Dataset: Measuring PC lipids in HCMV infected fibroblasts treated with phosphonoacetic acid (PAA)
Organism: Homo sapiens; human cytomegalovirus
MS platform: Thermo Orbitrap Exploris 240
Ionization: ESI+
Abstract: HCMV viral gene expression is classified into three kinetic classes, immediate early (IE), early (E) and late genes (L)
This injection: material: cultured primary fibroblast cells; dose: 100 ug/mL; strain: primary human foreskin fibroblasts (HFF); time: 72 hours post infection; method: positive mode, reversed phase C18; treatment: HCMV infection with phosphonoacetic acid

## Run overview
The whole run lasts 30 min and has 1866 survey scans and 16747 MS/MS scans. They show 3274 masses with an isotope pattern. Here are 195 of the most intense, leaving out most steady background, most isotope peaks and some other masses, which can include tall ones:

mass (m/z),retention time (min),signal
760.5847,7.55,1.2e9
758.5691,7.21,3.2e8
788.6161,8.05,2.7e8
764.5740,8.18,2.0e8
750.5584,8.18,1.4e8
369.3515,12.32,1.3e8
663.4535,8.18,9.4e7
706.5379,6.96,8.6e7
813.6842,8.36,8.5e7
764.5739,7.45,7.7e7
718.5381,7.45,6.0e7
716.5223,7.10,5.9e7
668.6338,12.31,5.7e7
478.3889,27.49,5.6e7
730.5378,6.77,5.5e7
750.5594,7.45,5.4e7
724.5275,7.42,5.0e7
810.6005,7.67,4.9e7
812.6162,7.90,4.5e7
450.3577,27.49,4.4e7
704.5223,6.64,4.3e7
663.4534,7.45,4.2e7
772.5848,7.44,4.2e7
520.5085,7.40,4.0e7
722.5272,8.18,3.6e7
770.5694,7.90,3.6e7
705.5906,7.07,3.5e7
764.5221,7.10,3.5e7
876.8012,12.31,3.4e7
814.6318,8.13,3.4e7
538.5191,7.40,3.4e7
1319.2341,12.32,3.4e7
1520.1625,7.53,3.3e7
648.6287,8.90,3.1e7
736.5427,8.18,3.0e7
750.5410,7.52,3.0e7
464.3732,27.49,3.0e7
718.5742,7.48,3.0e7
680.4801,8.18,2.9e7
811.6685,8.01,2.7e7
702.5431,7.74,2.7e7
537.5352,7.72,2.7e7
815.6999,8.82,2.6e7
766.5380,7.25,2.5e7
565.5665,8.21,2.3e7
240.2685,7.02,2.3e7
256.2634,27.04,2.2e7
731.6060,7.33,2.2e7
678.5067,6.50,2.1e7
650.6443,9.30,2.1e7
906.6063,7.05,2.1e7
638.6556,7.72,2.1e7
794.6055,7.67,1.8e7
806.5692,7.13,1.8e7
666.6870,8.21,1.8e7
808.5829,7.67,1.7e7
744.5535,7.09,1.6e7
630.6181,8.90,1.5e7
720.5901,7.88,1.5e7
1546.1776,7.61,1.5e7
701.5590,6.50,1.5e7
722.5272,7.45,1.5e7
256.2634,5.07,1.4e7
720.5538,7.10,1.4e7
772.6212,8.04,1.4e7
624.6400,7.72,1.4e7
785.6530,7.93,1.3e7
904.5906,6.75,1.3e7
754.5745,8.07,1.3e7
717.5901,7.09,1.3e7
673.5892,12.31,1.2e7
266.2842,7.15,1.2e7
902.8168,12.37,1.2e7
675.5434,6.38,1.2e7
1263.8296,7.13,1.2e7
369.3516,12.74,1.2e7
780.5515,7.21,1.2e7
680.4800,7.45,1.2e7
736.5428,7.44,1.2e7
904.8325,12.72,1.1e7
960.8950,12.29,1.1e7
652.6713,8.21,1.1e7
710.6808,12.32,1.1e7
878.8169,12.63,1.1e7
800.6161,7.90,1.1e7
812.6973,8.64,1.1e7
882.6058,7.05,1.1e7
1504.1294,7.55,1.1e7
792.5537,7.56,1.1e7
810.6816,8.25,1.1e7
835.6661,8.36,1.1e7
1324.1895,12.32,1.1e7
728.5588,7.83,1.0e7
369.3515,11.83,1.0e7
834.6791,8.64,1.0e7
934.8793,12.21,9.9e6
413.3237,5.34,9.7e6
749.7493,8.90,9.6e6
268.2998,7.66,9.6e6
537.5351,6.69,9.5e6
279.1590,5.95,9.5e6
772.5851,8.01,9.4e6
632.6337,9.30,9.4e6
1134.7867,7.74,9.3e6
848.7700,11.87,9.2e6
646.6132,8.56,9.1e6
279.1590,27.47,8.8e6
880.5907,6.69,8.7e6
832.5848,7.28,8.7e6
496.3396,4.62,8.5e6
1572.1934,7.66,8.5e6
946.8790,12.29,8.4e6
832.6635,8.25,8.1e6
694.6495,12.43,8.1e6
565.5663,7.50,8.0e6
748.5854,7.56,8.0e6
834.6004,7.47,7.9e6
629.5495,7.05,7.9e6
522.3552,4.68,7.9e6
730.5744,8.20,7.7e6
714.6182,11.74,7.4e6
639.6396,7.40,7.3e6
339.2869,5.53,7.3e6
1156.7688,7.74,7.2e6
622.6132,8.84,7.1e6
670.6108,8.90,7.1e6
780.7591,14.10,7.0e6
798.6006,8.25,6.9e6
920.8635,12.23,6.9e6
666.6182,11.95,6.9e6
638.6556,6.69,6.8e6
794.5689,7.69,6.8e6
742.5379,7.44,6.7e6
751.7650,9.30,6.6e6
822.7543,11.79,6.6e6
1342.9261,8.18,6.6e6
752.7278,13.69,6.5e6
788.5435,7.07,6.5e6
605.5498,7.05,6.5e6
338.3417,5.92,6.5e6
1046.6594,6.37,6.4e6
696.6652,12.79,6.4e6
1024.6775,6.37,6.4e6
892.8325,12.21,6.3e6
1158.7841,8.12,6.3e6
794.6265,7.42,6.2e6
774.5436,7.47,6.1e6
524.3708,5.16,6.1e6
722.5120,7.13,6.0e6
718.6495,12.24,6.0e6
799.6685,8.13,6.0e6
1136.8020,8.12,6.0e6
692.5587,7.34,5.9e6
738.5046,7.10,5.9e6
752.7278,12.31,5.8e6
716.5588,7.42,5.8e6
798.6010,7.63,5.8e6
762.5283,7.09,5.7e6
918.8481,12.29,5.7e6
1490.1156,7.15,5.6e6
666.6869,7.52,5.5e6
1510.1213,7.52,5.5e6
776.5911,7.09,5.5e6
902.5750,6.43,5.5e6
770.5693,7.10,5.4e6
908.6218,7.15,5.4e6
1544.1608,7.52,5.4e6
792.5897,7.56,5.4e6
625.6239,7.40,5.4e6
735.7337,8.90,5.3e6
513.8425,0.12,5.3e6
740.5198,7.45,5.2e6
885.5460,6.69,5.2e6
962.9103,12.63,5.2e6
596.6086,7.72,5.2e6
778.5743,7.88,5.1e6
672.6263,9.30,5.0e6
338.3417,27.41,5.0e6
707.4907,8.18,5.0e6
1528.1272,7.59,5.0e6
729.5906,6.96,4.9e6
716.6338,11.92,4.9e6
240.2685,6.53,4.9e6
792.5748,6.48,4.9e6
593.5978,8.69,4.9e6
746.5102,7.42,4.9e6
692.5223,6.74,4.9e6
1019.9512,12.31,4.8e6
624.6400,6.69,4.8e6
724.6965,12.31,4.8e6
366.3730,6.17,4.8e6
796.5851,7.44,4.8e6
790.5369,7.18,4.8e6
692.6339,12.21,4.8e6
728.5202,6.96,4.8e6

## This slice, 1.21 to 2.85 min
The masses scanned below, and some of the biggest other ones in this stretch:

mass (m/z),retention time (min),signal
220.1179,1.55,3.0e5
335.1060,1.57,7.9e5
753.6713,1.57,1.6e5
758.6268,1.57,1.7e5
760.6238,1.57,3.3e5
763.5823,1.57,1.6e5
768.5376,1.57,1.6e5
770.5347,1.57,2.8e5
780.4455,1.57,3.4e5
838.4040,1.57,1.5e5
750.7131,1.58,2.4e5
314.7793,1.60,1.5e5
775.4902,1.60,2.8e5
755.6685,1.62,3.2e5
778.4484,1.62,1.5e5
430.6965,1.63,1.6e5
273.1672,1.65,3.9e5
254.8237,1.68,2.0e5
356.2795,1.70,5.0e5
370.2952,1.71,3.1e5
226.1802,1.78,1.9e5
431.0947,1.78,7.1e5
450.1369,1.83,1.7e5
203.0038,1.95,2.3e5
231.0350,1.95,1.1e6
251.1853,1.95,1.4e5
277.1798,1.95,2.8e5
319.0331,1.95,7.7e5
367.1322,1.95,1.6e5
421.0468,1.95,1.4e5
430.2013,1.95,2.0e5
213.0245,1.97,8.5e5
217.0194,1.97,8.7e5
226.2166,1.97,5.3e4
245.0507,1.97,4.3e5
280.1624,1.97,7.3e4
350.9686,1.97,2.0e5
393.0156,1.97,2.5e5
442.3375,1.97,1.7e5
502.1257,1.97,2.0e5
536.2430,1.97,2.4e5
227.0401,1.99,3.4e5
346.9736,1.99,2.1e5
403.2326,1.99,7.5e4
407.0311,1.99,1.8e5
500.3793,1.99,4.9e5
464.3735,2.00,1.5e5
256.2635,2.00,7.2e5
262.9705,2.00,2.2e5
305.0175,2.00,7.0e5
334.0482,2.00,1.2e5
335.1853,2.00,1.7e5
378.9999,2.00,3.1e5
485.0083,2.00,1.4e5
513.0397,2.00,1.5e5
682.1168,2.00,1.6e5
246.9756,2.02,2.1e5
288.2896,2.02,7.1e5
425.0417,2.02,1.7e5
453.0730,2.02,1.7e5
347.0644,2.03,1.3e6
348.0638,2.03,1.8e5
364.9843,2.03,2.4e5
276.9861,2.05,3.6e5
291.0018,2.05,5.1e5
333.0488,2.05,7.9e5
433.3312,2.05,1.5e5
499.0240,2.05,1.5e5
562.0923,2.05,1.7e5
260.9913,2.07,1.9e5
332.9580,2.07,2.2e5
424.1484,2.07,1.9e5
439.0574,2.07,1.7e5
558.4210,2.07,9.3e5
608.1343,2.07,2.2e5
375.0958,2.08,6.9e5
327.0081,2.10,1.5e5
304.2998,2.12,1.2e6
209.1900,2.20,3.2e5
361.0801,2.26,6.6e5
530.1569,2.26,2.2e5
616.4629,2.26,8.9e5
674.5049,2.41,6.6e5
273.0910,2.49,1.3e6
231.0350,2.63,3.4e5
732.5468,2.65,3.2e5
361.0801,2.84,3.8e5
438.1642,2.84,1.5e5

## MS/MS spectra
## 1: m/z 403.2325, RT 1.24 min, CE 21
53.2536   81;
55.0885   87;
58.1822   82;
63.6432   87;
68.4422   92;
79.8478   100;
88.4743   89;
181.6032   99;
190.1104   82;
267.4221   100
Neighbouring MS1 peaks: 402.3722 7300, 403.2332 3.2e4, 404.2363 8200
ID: Tentative composition C20H35O8+. This scan alone may not settle the call. Some main peaks are unassigned, so the spectrum may be mixed.

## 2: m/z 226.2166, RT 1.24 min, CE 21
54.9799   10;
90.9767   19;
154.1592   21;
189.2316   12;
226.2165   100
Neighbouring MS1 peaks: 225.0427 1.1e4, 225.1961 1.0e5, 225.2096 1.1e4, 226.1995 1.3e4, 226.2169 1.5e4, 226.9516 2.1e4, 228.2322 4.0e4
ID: Tentative composition C14H28NO+. This scan alone may not settle the call.

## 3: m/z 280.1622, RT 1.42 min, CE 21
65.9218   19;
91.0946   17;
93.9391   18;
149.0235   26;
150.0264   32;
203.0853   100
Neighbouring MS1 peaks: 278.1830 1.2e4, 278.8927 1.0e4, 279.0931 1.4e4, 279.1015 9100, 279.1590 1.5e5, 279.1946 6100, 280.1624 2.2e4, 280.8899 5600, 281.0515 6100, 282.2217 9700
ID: Ion formula C16H23O4+; adduct and structure open. The selected precursor is its M+1 isotope peak.

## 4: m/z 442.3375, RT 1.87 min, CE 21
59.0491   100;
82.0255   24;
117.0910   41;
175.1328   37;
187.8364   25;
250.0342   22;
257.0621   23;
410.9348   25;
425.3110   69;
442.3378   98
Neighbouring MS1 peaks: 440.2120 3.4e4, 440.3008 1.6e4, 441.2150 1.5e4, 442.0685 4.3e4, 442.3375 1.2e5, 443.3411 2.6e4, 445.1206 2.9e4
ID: Tentatively PPG (7), CC(O)COC(C)COC(C)COC(C)COC(C)COC(C)COC(C)CO (C21H44O8, [M+NH4]+). Likely class: Organooxygen compounds. This scan alone may not settle the call.
Assigned peaks: 442.3378: precursor; 425.3110: C21H45O8+ (loss of NH3); 175.1328: C9H19O3+; 117.0910: C6H13O2+; 59.0491: C3H7O+
Ranked candidates for C21H44O8 [M+NH4]+: PPG (7), CC(O)COC(C)COC(C)COC(C)COC(C)COC(C)COC(C)CO: 0.56; not listed: 0.44

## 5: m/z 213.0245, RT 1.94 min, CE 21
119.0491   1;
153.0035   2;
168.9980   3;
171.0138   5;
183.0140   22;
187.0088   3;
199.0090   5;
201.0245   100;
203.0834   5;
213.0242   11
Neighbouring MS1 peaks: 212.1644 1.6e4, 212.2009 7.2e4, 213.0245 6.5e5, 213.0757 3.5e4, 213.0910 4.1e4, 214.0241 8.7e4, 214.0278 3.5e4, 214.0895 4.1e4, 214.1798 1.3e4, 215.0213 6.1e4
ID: Neutral losses: CH2O to 183.0140. Tentative formulas, best first: C6H13O4S2+ 0.55. Top candidate: [M+H]+ of C6H12O4S2. Under C6H13O4S2+: assigned ions: 199.0090 C5H11O4S2+, 183.0140 C5H11O3S2+, 171.0138 C4H11O3S2+.

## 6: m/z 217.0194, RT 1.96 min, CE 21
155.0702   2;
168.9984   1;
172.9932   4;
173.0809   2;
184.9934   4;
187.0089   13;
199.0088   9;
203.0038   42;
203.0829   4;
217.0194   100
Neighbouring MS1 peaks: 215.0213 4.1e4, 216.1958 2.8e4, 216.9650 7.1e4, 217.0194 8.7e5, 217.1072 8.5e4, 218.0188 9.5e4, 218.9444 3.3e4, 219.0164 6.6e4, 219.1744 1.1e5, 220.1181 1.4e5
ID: Neutral losses: H2O to 199.0088, CH2O to 187.0089, CH4O to 184.9934. Tentative formulas, best first: C8H10ClN2OS+ 0.61; C7H10N2O2PS+ 0.21; C5H13O5S2+ 0.17. Top candidate: [M+H]+ of C8H9ClN2OS. Under C8H10ClN2OS+: assigned product ions: 203.0038 C7H8ClN2OS+, 199.0088 C8H8ClN2S+, 187.0089 C7H8ClN2S+, 184.9934 C7H6ClN2S+, 172.9932 C6H6ClN2S+.

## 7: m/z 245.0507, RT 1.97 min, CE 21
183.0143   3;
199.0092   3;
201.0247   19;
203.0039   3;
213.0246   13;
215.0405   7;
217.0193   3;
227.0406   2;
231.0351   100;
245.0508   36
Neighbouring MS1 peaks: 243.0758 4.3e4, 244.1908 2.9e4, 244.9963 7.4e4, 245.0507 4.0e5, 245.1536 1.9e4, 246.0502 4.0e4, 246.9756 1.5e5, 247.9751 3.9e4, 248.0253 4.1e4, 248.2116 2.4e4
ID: Neutral losses: CH4O to 213.0246. Tentative formulas, best first: C10H14ClN2OS+ 0.72; C9H14N2O2PS+ 0.22. Top candidate: [M+H]+ of C10H13ClN2OS. Under C10H14ClN2OS+: peaks explained: 231.0351 C9H12ClN2OS+, 215.0405 C9H12ClN2S+, 213.0246 C9H10ClN2S+, 201.0247 C8H10ClN2S+.

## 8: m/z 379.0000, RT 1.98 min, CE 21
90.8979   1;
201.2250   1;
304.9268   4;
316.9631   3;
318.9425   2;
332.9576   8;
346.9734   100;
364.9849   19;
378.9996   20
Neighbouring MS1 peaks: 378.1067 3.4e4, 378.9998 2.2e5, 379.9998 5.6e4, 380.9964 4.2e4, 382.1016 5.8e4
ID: Reads as inorganic or metal-containing ion.

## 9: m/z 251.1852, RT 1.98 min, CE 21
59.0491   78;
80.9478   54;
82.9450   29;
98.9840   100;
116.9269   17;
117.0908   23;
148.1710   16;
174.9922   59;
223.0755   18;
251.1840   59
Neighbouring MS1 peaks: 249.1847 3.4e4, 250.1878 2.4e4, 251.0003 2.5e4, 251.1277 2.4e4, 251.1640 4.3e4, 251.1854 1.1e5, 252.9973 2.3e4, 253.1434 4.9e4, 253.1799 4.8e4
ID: Tentative composition C12H27O5+. This scan alone may not settle the call.

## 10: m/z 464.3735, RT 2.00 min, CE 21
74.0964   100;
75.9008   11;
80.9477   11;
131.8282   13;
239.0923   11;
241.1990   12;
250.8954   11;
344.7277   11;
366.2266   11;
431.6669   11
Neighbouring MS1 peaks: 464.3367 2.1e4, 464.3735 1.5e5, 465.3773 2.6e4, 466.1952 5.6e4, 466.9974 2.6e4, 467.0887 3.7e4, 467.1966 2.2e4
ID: Tentative composition C28H50NO4+. This scan alone may not settle the call.

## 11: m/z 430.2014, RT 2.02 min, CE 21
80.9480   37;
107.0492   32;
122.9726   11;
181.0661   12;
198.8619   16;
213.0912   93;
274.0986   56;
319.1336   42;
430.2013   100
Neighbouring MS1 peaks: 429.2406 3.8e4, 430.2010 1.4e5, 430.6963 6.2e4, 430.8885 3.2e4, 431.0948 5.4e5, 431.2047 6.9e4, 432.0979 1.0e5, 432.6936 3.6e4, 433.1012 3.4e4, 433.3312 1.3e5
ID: Tentative composition C27H28NO4+.
Assigned peaks: 430.2013: precursor; 319.1336: C21H19O3+; 274.0986: C19H14O2+•; 213.0912: C14H13O2+; 107.0492: C7H7O+

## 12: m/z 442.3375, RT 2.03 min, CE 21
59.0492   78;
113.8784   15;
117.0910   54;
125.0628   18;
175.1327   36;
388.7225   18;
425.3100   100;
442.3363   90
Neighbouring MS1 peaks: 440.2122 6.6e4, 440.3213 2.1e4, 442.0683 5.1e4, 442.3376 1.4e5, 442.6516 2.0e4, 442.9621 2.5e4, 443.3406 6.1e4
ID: [M+NH4]+ of C21H44O8; probably PPG (7), CC(O)COC(C)COC(C)COC(C)COC(C)COC(C)COC(C)CO or a near isomer. Likely class: Organooxygen compounds.
Assigned peaks: 442.3363: precursor; 425.3100: C21H45O8+ (loss of NH3); 175.1327: C9H19O3+; 117.0910: C6H13O2+; 59.0492: C3H7O+
Ranked candidates for C21H44O8 [M+NH4]+: PPG (7), CC(O)COC(C)COC(C)COC(C)COC(C)COC(C)COC(C)CO: 0.40; CC(O)COCC(C)OCC(C)OCC(C)OCC(C)OCC(C)OCC(C)O: 0.07; OCCCOCCCOCCCOCCCOCCCOCCCOCCCO: 0.06; not listed: 0.47

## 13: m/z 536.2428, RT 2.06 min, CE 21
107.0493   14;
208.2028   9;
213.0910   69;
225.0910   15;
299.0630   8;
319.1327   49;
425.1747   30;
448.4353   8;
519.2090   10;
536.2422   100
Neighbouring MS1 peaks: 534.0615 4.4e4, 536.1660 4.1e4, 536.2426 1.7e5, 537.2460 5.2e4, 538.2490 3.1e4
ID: Tentative formulas, best first: C34H34NO5+ 0.65. Under C34H34NO5+: fragment formulas: 425.1747 C28H25O4+, 319.1327 C21H19O3+, 225.0910 C15H13O2+, 213.0910 C14H13O2+, 107.0493 C7H7O+.

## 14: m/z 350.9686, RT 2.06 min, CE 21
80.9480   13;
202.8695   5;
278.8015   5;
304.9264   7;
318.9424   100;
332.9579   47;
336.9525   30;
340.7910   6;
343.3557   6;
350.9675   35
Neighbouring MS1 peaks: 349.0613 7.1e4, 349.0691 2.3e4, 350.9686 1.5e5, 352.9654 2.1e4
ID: Reads as inorganic or metal-containing ion.

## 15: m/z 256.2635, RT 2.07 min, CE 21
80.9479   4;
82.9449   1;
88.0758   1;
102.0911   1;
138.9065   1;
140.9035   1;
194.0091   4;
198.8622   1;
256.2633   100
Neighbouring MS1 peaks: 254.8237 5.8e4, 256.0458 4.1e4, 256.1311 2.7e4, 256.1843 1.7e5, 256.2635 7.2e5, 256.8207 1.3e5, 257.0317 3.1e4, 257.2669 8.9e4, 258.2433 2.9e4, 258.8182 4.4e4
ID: Tentative composition C16H34NO+. This ion alone may not settle the call.

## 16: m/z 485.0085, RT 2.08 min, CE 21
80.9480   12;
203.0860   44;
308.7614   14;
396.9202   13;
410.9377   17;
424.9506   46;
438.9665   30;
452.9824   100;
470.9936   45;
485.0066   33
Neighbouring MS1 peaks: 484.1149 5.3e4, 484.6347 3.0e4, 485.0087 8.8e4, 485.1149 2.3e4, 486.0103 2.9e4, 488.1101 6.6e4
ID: Reads as inorganic or metal-containing ion.

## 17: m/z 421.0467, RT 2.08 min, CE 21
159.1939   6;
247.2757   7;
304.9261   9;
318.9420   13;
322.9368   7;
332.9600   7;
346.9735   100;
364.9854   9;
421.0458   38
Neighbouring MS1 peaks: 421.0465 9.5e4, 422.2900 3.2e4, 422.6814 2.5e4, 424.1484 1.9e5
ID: Reads as inorganic or metal-containing ion.

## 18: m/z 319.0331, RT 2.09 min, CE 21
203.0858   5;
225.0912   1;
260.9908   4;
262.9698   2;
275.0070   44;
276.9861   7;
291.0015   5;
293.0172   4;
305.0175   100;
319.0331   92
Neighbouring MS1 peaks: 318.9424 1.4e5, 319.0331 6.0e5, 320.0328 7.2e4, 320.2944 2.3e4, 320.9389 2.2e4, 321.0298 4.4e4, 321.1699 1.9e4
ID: Tentative formulas, best first: C8H15O11S+ 0.35; C17H10ClF2O2+ 0.32; C16H16BrO2+ 0.29.

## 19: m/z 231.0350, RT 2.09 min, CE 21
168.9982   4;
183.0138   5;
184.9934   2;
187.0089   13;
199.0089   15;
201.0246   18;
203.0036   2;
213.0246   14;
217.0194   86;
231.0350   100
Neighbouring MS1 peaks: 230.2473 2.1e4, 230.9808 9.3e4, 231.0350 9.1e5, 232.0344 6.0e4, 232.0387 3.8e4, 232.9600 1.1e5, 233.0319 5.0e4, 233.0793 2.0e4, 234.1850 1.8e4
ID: Reads as metal adduct ion.

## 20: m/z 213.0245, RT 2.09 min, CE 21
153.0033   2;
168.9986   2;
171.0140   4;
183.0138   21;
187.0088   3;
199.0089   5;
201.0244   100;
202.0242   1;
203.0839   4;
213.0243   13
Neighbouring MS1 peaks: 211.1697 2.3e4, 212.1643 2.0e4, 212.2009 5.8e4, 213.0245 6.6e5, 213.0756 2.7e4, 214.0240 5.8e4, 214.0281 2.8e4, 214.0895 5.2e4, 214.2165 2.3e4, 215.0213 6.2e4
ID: Neutral losses: CH2O to 183.0138. Tentative formulas, best first: C6H13O4S2+ 0.41.

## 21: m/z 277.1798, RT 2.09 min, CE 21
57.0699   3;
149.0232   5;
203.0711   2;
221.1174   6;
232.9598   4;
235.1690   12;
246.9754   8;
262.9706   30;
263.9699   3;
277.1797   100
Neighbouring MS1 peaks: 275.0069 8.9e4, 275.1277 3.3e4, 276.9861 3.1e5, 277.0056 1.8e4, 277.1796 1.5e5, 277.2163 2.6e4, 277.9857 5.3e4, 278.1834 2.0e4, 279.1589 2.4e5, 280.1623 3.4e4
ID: Neutral losses: C2H2O to 235.1690. The spectrum may be mixed.

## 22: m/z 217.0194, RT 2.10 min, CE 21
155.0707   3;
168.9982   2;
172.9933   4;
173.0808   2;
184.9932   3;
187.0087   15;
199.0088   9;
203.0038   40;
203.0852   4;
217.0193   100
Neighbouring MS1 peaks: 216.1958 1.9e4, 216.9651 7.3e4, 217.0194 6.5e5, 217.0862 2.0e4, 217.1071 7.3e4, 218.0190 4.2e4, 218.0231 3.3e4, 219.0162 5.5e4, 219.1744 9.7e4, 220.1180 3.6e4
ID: Neutral losses: H2O to 199.0088, CH2O to 187.0087. Tentative formulas, best first: C7H10N2O2PS+ 0.24; C5H13O5S2+ 0.18.

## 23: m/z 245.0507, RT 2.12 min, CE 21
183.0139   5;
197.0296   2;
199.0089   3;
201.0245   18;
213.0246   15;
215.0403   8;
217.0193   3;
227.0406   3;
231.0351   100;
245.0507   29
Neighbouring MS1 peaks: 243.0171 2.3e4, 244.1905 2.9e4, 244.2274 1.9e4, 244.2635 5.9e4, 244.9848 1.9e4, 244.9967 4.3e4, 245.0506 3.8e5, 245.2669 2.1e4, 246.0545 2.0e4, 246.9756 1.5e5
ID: Neutral losses: CH4O to 213.0246. Tentative formulas, best first: C9H14N2O2PS+ 0.33.

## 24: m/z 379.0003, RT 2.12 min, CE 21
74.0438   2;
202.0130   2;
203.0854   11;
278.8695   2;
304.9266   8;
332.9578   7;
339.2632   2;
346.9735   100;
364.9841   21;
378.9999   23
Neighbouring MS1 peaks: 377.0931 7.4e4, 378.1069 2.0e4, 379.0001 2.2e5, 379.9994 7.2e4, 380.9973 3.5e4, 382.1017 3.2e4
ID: Reads as inorganic or metal-containing ion.

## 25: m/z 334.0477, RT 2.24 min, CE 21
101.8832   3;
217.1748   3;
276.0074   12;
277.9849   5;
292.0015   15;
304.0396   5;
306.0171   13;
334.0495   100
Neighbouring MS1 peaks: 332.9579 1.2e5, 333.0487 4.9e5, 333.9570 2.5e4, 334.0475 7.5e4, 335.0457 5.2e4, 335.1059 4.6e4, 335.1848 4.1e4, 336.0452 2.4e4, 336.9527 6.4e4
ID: Neutral losses: C2H4 to 306.0171, C3H6 to 292.0015, C4H8 to 277.9849.

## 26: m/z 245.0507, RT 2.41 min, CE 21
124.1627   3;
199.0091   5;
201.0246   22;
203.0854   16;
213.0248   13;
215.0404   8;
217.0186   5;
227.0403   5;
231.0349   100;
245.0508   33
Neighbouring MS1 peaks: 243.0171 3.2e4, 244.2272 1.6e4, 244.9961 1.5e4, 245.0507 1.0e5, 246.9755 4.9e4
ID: Neutral losses: CH4O to 213.0248. Tentative formulas, best first: C10H14ClN2OS+ 0.63. Top candidate: [M+H]+ of C10H13ClN2OS. Under C10H14ClN2OS+: assigned ions: 231.0349 C9H12ClN2OS+, 227.0403 C10H12ClN2S+, 215.0404 C9H12ClN2S+, 213.0248 C9H10ClN2S+, 201.0246 C8H10ClN2S+, 199.0091 C8H8ClN2S+.

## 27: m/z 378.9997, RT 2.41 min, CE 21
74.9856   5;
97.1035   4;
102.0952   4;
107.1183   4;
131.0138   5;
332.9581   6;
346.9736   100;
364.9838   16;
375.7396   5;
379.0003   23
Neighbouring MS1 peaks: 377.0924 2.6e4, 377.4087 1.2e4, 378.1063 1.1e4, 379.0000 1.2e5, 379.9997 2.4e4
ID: Reads as inorganic or metal-containing ion.

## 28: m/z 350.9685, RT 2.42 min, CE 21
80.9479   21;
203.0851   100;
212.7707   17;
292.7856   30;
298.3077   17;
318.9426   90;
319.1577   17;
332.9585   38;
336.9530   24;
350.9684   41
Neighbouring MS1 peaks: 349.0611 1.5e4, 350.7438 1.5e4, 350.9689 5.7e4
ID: Neutral losses: H2O to 332.9585, CH4O to 318.9426.

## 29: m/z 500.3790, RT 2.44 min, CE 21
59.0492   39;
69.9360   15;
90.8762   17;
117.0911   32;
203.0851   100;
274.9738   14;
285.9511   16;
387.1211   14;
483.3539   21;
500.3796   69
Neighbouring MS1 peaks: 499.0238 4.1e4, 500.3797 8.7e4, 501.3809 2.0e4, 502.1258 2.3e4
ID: Ion formula C24H54NO9+; adduct and structure open. This scan alone may not settle the call.

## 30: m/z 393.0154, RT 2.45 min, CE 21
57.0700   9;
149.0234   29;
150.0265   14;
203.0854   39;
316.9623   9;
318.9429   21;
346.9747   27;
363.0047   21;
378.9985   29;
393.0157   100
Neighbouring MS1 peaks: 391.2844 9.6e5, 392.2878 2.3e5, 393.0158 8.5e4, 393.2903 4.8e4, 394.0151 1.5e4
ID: Neutral losses: CH2O to 363.0047.

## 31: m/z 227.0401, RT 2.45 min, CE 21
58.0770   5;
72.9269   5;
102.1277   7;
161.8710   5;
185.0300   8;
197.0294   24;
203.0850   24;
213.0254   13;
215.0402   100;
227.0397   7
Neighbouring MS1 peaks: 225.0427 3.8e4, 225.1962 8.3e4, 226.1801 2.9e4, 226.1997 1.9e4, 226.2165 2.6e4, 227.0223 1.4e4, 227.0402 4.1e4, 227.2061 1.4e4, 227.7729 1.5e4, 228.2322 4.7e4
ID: Neutral losses: CH2O to 197.0294. Tentative formulas, best first: C7H15O4S2+ 0.13.

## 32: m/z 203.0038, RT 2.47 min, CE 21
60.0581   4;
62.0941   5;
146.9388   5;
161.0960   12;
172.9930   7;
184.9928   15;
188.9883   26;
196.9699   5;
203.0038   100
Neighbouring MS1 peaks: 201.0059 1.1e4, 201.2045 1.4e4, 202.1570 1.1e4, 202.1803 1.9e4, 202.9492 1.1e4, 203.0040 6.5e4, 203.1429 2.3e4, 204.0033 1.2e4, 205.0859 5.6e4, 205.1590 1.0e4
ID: Neutral losses: H2O to 184.9928, CH2O to 172.9930.

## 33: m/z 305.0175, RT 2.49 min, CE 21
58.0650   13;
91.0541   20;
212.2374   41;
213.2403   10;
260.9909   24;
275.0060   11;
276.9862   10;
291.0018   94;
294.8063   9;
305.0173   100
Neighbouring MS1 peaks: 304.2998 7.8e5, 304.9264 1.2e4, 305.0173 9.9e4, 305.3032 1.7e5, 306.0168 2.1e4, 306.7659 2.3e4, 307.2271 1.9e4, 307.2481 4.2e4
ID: Reads as metal adduct ion. This scan alone may not settle the call. The spectrum may be mixed.

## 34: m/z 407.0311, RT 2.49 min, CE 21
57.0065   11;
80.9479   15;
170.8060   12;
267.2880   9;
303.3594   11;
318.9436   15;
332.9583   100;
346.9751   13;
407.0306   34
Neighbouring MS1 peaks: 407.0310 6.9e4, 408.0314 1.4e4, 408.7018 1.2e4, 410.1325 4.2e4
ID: Reads as inorganic or metal-containing ion.

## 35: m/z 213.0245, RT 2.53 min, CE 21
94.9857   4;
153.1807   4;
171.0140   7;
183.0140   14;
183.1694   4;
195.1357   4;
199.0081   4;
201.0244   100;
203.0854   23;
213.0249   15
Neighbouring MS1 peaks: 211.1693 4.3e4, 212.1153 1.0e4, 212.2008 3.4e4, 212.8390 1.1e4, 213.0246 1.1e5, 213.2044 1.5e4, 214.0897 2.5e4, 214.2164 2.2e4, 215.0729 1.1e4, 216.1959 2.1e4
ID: Neutral losses: CH2O to 183.0140. Tentative formulas, best first: C6H13O4S2+ 0.11.

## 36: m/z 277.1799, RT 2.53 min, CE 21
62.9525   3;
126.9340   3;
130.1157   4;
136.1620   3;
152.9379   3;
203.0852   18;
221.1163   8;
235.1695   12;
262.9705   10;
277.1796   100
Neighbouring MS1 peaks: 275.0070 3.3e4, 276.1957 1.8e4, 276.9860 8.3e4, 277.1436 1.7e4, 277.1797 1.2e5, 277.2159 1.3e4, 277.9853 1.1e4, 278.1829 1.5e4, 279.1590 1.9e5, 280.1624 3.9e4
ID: Tentative composition C17H25O3+. This scan alone may not settle the call.

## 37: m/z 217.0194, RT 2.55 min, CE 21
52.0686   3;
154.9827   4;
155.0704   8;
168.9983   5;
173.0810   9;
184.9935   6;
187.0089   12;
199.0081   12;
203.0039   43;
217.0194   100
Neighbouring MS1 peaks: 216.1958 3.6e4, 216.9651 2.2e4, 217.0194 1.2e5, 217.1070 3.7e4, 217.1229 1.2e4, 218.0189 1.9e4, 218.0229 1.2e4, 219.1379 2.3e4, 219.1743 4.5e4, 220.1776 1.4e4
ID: Neutral losses: H2O to 199.0081, CH2O to 187.0089, CH4O to 184.9935.

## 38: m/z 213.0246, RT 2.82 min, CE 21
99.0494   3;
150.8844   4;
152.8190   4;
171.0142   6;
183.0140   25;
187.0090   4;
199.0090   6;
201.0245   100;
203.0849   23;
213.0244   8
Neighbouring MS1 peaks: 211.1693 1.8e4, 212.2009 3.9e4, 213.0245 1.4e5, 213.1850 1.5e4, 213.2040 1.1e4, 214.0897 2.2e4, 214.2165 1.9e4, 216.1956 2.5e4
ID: Neutral losses: CH2O to 183.0140. Tentative formulas, best first: C6H13O4S2+ 0.51; C9H10ClN2S+ 0.31. Top candidate: [M+H]+ of C6H12O4S2. Under C6H13O4S2+: fragments: 199.0090 C5H11O4S2+, 183.0140 C5H11O3S2+, 171.0142 C4H11O3S2+.

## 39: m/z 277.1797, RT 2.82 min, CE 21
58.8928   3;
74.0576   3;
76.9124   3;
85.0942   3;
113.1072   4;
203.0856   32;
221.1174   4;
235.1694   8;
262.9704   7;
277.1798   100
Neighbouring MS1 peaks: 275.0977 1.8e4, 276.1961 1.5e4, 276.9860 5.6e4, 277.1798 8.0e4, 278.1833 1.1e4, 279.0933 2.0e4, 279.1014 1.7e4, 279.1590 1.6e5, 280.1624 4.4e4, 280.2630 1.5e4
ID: Ion formula C17H25O3+; adduct and structure open. This scan alone may not settle the call.

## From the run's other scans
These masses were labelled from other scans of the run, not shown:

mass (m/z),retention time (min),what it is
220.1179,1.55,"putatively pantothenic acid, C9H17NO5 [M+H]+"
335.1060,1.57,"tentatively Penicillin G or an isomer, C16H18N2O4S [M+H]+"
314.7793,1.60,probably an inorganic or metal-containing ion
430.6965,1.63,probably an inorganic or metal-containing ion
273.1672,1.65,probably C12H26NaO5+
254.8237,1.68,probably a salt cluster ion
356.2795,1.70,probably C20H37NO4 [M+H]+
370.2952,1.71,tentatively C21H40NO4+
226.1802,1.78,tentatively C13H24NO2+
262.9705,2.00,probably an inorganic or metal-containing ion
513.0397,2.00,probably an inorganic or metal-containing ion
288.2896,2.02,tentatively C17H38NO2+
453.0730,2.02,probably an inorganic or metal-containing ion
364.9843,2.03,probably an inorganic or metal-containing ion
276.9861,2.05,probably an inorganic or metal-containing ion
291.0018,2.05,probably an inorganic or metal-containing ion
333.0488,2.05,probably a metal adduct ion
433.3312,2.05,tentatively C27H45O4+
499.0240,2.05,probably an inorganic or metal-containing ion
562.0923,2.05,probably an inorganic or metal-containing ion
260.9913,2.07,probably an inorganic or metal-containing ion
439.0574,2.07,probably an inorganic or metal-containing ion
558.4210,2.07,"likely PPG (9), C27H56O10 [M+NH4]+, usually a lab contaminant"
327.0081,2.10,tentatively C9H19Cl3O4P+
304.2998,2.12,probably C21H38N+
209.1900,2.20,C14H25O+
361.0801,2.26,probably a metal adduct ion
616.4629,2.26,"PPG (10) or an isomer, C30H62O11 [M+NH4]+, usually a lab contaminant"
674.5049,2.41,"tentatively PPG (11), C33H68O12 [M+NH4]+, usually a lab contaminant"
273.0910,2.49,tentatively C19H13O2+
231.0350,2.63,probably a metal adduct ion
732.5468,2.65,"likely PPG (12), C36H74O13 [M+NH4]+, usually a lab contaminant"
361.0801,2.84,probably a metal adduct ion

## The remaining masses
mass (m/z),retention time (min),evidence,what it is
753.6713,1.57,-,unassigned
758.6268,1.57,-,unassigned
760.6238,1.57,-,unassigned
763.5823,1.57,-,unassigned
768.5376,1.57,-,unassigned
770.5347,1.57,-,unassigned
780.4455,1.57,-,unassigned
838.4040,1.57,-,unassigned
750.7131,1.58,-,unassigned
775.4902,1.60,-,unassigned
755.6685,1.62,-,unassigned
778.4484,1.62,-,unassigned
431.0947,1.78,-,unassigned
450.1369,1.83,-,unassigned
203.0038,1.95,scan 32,unassigned
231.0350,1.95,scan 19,probably a metal adduct ion
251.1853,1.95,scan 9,tentatively C12H27O5+
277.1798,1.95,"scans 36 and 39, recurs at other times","tentatively C17H25O3+ (perhaps background, or a peak's tail)"
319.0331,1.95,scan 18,unassigned
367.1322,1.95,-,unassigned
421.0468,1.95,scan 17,probably an inorganic or metal-containing ion
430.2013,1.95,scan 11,tentatively C27H28NO4+
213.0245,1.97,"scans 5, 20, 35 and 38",unassigned
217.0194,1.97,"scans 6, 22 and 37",unassigned
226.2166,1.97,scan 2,tentatively C14H28NO+
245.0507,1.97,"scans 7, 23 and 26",unassigned
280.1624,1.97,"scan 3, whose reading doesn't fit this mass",unassigned
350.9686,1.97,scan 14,probably an inorganic or metal-containing ion
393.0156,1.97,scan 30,unassigned
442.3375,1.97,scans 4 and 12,"likely PPG (7) or an isomer, C21H44O8 [M+NH4]+, usually a lab contaminant"
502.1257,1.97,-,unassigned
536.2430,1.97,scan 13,unassigned
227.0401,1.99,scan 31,unassigned
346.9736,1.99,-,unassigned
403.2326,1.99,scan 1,tentatively C20H35O8+ (the spectrum may be mixed)
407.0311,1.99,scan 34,probably an inorganic or metal-containing ion
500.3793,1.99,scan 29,probably C24H54NO9+
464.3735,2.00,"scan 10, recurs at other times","tentatively C28H50NO4+ (perhaps background, or a peak's tail)"
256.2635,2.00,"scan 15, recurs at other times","tentatively C16H34NO+ (perhaps background, or a peak's tail)"
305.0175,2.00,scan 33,probably a metal adduct ion
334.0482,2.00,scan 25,unassigned
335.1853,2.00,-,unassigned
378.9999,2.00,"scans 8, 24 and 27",probably an inorganic or metal-containing ion
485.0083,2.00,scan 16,probably an inorganic or metal-containing ion
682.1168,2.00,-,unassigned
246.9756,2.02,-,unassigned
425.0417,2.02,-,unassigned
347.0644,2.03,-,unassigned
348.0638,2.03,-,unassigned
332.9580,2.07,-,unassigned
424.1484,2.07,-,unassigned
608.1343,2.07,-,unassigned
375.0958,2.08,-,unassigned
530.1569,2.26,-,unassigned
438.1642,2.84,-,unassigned